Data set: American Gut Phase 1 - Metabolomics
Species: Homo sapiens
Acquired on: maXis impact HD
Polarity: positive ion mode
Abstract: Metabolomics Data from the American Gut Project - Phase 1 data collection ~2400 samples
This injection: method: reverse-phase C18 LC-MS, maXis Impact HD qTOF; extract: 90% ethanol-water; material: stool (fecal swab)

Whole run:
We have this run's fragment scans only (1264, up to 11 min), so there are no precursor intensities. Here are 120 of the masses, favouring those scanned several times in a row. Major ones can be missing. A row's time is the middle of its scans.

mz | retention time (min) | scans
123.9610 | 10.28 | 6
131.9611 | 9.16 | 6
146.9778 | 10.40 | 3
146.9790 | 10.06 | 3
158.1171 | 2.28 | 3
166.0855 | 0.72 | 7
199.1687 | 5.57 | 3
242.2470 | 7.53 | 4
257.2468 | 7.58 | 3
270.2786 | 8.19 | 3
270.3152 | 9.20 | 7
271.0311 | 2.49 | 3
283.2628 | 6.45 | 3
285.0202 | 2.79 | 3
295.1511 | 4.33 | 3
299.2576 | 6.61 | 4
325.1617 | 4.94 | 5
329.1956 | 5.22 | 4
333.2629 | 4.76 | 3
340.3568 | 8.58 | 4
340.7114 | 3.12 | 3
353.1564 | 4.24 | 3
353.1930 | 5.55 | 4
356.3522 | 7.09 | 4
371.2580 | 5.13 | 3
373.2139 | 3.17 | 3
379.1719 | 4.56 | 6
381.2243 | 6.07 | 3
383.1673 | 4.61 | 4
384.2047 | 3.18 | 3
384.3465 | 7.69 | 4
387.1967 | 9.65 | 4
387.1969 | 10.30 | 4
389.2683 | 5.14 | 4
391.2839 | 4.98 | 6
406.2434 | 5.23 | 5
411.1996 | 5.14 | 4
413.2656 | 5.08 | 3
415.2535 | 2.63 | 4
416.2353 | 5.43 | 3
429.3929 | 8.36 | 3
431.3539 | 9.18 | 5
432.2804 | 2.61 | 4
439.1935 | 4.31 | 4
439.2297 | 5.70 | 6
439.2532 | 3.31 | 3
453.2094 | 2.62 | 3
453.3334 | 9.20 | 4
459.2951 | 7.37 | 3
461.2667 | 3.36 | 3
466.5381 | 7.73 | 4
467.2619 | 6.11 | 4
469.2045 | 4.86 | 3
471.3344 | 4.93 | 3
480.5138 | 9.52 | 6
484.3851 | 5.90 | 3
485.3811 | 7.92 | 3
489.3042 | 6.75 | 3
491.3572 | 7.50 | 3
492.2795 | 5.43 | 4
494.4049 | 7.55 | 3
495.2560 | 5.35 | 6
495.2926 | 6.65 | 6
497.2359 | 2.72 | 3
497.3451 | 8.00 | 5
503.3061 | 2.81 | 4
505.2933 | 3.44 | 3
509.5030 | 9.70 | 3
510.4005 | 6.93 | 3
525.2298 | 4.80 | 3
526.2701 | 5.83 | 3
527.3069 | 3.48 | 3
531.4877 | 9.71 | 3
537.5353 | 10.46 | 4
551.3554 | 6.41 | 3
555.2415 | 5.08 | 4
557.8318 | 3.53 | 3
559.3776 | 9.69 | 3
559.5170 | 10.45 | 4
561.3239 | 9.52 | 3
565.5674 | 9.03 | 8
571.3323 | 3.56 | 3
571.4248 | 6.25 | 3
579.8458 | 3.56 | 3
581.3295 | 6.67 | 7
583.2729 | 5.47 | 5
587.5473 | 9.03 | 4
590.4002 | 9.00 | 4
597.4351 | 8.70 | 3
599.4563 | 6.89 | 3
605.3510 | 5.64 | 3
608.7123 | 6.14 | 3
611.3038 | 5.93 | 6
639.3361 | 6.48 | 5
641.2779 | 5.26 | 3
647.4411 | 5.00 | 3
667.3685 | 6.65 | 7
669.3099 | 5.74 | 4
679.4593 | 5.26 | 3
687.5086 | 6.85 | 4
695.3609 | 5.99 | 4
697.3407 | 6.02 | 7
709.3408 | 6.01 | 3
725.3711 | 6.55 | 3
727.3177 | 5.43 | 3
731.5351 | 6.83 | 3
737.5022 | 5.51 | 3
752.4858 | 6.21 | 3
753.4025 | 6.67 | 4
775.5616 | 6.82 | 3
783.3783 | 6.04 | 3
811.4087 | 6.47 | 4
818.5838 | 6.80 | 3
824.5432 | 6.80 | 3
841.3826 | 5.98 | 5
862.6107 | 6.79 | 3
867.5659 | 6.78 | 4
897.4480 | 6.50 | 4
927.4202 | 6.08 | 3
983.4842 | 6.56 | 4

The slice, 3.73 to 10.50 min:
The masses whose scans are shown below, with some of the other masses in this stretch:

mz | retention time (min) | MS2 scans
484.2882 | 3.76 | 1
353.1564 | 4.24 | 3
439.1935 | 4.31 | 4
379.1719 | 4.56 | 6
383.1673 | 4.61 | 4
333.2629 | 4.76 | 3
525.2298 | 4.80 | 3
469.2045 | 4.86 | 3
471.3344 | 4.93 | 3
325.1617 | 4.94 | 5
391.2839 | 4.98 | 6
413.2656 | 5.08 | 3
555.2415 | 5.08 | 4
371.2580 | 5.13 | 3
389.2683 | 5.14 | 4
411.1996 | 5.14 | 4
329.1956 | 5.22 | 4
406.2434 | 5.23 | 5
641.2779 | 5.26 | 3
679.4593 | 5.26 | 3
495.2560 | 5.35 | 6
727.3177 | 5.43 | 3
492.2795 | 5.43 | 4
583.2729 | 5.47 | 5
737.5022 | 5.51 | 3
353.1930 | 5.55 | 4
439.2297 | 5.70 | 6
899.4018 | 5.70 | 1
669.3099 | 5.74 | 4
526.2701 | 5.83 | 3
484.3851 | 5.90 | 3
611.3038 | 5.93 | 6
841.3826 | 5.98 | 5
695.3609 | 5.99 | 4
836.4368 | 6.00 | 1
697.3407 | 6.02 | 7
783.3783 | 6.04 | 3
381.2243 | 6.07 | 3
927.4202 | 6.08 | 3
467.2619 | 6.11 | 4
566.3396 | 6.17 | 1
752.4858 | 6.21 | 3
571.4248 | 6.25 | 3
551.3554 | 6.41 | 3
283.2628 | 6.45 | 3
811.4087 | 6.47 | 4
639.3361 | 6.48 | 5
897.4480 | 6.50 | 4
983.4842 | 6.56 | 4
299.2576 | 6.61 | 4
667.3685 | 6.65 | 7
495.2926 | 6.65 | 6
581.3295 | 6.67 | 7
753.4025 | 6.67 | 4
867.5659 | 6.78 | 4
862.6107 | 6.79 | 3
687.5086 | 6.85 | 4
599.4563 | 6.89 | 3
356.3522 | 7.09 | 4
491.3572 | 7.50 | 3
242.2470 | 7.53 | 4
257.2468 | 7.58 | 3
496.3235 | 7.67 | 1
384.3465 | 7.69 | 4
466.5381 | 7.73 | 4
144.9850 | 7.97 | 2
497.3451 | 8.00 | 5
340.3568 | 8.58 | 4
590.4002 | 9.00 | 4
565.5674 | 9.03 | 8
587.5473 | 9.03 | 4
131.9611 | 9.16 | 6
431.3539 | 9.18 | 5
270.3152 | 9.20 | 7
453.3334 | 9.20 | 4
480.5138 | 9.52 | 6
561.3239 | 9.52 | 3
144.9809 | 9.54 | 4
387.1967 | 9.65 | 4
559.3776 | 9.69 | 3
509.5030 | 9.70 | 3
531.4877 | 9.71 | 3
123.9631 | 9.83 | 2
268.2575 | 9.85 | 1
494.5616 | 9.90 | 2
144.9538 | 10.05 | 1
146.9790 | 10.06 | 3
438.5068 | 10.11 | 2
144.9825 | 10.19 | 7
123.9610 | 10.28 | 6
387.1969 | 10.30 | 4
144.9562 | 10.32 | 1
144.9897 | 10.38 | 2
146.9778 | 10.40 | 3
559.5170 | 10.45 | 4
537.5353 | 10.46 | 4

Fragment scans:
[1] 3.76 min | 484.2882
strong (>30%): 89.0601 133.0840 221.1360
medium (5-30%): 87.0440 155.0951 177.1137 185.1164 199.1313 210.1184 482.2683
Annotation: Ion formula probably C20H42N3O10+.
Chance of each structure for C20H41N3O10 [M+H]+:
  0.42 [N-]=[N+]=NCCOCCOCCOCCOCCOCCOCCOCCOCCOCCO
  0.58 not listed
Peak assignments:
  185.1164: C10H17O3+
  177.1137: C11H15NO+•
  89.0601: C4H9O2+
  87.0440: C4H7O2+

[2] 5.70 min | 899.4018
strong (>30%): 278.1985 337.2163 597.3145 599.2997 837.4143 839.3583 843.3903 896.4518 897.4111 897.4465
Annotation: Unknown.

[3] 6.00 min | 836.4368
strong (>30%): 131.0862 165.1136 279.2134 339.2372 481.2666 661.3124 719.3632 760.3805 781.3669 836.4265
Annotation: Fragments with one fitting formula: 131.0862 C10H11+.

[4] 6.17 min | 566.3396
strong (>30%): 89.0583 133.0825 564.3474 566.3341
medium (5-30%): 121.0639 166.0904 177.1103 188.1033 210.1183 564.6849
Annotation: Unknown.

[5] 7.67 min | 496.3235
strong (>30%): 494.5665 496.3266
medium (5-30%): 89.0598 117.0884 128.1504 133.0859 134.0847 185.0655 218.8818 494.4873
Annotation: Fragments with one fitting formula: 133.0859 C6H13O3+, 89.0598 C4H9O2+.

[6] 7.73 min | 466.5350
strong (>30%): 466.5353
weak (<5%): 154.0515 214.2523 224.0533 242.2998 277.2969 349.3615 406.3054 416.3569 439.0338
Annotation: Ion formula probably C32H68N+. This scan alone may not settle the call.

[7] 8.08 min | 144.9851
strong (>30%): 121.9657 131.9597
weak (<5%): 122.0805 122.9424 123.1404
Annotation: Likely inorganic or metal-containing ion.

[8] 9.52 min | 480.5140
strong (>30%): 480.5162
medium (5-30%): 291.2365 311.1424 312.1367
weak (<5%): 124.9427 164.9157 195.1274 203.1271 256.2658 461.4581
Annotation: Ion formula probably C32H66NO+. This scan alone may not settle the call.

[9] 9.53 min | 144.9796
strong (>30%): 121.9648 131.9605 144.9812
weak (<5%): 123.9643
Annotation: Likely inorganic or metal-containing ion.

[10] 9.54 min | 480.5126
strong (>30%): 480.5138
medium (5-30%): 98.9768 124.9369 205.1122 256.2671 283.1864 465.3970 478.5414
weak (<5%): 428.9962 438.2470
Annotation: Ion formula probably C32H66NO+. This scan alone may not settle the call.

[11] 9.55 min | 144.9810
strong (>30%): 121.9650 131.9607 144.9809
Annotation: Likely inorganic or metal-containing ion.

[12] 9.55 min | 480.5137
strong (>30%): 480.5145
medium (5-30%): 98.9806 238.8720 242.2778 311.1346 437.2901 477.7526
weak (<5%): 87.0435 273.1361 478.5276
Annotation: Ion formula probably C32H66NO+. This scan alone may not settle the call.

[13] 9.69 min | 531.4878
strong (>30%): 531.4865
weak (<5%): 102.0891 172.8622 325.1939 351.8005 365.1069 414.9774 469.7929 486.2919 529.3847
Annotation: Ion formula probably C32H64N2NaO2+. Another ion of the same compound would help confirm this.

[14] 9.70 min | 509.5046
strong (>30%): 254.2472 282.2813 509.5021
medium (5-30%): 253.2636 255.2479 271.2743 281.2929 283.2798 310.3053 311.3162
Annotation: Ion formula probably C32H65N2O2+.
Peak assignments:
  509.5021: C32H65N2O2+ (precursor)
  281.2929: C18H37N2+
  271.2743: C16H35N2O+
  254.2472: C16H32NO+
  253.2636: C16H33N2+

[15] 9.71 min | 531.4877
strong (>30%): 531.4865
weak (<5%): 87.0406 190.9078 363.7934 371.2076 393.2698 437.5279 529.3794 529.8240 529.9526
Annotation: Ion formula probably C32H64N2NaO2+. Another ion of the same compound would help confirm this.

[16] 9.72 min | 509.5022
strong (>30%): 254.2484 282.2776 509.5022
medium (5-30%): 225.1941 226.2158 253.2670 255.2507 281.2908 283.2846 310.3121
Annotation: Ion formula probably C32H65N2O2+. This scan alone may not settle the call.
Chance of each structure for C32H64N2O2 [M+H]+:
  0.11 N-[2-(tetradecanoylamino)ethyl]hexadecanamide, CCCCCCCCCCCCCCCC(=O)NCCNC(=O)CCCCCCCCCCCCC
  0.03 N-[4-(tetradecanoylamino)butyl]tetradecanamide, CCCCCCCCCCCCCC(=O)NCCCCNC(=O)CCCCCCCCCCCCC
  0.86 not listed
Peak assignments:
  509.5022: C32H65N2O2+ (precursor)
  282.2776: C18H36NO+
  254.2484: C16H32NO+
  226.2158: C14H28NO+

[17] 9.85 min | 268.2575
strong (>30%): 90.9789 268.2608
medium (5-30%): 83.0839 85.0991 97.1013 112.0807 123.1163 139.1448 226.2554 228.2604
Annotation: Not annotated.

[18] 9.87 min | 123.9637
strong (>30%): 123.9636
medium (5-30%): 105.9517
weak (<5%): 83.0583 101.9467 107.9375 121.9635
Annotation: Likely inorganic or metal-containing ion.

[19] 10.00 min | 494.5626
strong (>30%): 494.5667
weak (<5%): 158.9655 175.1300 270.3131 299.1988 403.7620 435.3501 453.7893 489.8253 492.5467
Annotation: Ion formula probably C34H72N+. This scan alone may not settle the call.

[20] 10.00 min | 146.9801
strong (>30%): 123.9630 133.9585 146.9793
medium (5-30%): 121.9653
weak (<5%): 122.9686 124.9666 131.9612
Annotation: Likely inorganic or metal-containing ion.

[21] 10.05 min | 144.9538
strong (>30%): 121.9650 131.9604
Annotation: Likely inorganic or metal-containing ion.

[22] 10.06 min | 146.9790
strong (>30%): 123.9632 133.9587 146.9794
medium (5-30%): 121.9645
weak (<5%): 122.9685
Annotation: Likely inorganic or metal-containing ion.

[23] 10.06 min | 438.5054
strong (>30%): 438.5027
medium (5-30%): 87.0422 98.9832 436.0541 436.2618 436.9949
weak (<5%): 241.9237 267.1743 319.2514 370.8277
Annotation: Likely inorganic or metal-containing ion. This scan alone may not settle the call.

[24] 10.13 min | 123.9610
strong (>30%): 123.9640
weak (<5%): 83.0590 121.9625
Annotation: Likely inorganic or metal-containing ion. This scan alone may not settle the call.

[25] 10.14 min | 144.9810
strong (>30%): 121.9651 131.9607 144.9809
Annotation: Likely inorganic or metal-containing ion.

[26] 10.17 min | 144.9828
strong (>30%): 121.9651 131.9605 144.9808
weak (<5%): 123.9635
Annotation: Likely inorganic or metal-containing ion.

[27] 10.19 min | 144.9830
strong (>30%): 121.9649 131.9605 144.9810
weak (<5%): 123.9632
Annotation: Ion formula probably C5H2N2NaS+. This scan alone may not settle the call. Much of the strong signal is not assigned to this ion.

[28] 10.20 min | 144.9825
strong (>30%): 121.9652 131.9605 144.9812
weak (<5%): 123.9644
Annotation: Likely inorganic or metal-containing ion.

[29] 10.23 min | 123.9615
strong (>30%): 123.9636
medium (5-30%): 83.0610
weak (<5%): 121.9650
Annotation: Likely inorganic or metal-containing ion. This scan alone may not settle the call.

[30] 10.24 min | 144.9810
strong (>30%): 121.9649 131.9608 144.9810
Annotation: Likely inorganic or metal-containing ion.

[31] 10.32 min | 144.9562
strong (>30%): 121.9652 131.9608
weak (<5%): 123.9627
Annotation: Likely inorganic or metal-containing ion.

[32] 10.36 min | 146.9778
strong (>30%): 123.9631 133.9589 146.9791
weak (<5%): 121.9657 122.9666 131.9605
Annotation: Likely inorganic or metal-containing ion.

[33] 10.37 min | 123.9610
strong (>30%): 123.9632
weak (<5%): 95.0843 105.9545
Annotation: Likely inorganic or metal-containing ion. This scan alone may not settle the call.

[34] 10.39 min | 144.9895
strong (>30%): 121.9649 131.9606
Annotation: Likely inorganic or metal-containing ion.

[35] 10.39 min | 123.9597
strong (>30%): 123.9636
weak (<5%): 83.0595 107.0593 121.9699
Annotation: Likely inorganic or metal-containing ion. This scan alone may not settle the call.

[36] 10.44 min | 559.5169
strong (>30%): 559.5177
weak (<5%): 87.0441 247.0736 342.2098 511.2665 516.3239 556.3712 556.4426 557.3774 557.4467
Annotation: Composition C34H68N2NaO2+; not identified further. Another ion of the same compound would help confirm this.

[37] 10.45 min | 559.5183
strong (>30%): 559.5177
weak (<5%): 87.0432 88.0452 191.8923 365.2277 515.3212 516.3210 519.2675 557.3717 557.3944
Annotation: Composition C34H68N2NaO2+; not identified further. Another ion of the same compound would help confirm this.

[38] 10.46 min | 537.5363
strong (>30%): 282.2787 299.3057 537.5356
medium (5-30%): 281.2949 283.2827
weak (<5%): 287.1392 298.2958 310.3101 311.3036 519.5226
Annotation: [M+H]+ of C34H68N2O2; a weak lead is N-[2-(hexadecanoylamino)ethyl]hexadecanamide, CCCCCCCCCCCCCCCC(=O)NCCNC(=O)CCCCCCCCCCCCCCC or something close to it. Class: Fatty Acyls.
Peak assignments:
  537.5356: C34H69N2O2+ (precursor)
  299.3057: C18H39N2O+
  282.2787: C18H36NO+
  281.2949: C18H37N2+

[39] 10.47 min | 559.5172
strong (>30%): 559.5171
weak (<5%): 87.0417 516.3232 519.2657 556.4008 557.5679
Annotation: Elutes with scan 38, and the two masses fit one molecule, C34H68N2O2, as [M+H]+ there and [M+Na]+ here. That would make the ion C34H68N2NaO2+.

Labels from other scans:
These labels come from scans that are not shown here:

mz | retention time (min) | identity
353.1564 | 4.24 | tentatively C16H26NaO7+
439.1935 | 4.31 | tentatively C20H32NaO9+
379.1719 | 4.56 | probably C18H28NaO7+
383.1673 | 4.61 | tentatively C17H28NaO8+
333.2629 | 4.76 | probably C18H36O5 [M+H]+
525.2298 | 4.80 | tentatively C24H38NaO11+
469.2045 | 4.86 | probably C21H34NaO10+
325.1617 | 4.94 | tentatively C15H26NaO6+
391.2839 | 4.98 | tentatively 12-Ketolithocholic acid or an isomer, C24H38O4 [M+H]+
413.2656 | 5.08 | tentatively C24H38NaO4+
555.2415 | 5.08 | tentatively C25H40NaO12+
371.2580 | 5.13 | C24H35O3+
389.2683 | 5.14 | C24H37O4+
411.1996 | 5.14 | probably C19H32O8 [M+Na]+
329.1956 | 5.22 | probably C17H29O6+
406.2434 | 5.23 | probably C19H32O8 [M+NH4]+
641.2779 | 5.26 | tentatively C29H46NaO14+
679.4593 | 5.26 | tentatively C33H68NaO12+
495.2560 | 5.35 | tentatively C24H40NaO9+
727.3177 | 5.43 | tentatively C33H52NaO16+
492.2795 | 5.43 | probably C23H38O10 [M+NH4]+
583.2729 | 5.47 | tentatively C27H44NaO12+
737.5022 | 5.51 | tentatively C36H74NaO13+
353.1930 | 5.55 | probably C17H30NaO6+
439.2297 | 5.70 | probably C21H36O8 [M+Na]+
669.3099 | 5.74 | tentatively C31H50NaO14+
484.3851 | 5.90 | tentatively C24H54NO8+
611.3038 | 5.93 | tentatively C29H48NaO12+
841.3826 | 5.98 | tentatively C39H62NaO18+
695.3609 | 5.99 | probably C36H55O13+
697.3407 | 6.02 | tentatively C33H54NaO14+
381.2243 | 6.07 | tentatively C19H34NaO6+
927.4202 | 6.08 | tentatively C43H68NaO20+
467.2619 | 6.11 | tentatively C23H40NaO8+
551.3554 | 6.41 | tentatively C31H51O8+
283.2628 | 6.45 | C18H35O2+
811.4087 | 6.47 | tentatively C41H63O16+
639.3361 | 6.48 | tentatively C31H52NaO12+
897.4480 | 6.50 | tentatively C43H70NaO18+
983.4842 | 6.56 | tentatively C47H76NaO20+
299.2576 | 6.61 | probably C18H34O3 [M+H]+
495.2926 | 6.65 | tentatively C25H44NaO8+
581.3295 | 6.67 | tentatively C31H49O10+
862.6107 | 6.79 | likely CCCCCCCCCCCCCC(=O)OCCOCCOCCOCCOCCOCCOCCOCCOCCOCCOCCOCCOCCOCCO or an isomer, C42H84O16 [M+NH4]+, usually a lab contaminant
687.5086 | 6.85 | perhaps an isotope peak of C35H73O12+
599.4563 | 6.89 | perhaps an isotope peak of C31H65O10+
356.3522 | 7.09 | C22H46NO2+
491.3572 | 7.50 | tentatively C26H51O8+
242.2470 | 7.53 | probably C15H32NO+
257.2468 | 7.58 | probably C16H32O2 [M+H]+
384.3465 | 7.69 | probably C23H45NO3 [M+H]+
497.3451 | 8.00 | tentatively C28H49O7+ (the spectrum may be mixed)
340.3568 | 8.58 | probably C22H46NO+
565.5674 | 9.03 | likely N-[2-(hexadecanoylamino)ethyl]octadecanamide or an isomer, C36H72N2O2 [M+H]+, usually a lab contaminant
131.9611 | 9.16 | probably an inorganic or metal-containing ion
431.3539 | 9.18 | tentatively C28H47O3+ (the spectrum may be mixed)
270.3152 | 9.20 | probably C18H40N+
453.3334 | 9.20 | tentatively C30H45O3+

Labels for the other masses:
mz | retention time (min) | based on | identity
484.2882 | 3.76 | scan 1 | tentatively C20H42N3O10+
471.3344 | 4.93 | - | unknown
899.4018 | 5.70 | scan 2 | unknown
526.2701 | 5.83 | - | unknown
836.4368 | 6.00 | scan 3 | unknown
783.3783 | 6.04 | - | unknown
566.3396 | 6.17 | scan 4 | unknown
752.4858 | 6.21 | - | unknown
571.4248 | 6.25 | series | probably a PEG-type polymer or detergent, one of a series with steps of C2H4O
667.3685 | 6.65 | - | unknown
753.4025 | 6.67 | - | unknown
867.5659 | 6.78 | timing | probably [M+Na]+ of the molecule that gives 862.6107 (C42H84O16), usually a lab contaminant
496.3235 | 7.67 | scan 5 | unknown
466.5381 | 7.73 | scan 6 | tentatively C32H68N+
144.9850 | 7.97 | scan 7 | probably an inorganic or metal-containing ion
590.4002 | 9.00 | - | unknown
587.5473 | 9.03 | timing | probably [M+Na]+ of the molecule that gives 565.5674 (likely N-[2-(hexadecanoylamino)ethyl]octadecanamide or an isomer), usually a lab contaminant
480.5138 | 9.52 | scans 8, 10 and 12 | tentatively C32H66NO+
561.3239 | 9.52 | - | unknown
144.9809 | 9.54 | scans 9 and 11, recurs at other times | probably an inorganic or metal-containing ion (perhaps background, or a peak's tail)
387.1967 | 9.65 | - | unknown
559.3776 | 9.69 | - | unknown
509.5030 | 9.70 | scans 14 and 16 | tentatively C32H65N2O2+
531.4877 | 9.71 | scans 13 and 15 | tentatively C32H64N2NaO2+
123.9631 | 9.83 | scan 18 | probably an inorganic or metal-containing ion
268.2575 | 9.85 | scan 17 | unknown
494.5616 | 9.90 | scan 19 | tentatively C34H72N+
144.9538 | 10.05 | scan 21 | probably an inorganic or metal-containing ion
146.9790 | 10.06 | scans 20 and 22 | probably an inorganic or metal-containing ion
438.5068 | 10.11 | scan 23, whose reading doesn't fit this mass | unknown
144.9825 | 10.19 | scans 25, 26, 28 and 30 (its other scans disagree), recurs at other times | probably an inorganic or metal-containing ion (perhaps background, or a peak's tail)
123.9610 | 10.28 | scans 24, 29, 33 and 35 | probably an inorganic or metal-containing ion
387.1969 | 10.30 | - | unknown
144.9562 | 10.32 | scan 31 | probably an inorganic or metal-containing ion
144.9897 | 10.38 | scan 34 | probably an inorganic or metal-containing ion
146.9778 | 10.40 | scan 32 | probably an inorganic or metal-containing ion
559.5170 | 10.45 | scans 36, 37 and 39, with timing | probably [M+Na]+ of the molecule that gives 537.5353 (tentatively N-[2-(hexadecanoylamino)ethyl]hexadecanamide or an isomer), usually a lab contaminant
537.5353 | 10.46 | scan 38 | tentatively N-[2-(hexadecanoylamino)ethyl]hexadecanamide or an isomer, C34H68N2O2 [M+H]+, usually a lab contaminant

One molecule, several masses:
- At 6.79 min, 2 masses probably come from one molecule, likely CCCCCCCCCCCCCC(=O)OCCOCCOCCOCCOCCOCCOCCOCCOCCOCCOCCOCCOCCOCCO or an isomer (C42H84O16), usually a lab contaminant: 862.6107 [M+NH4]+ and 867.5659 [M+Na]+.
- At 9.03 min, 2 masses probably come from one molecule, likely N-[2-(hexadecanoylamino)ethyl]octadecanamide or an isomer (C36H72N2O2), usually a lab contaminant: 565.5674 [M+H]+ and 587.5473 [M+Na]+.
- At 10.46 min, 2 masses probably come from one molecule, tentatively N-[2-(hexadecanoylamino)ethyl]hexadecanamide or an isomer (C34H68N2O2), usually a lab contaminant: 537.5353 [M+H]+ and 559.5170 [M+Na]+.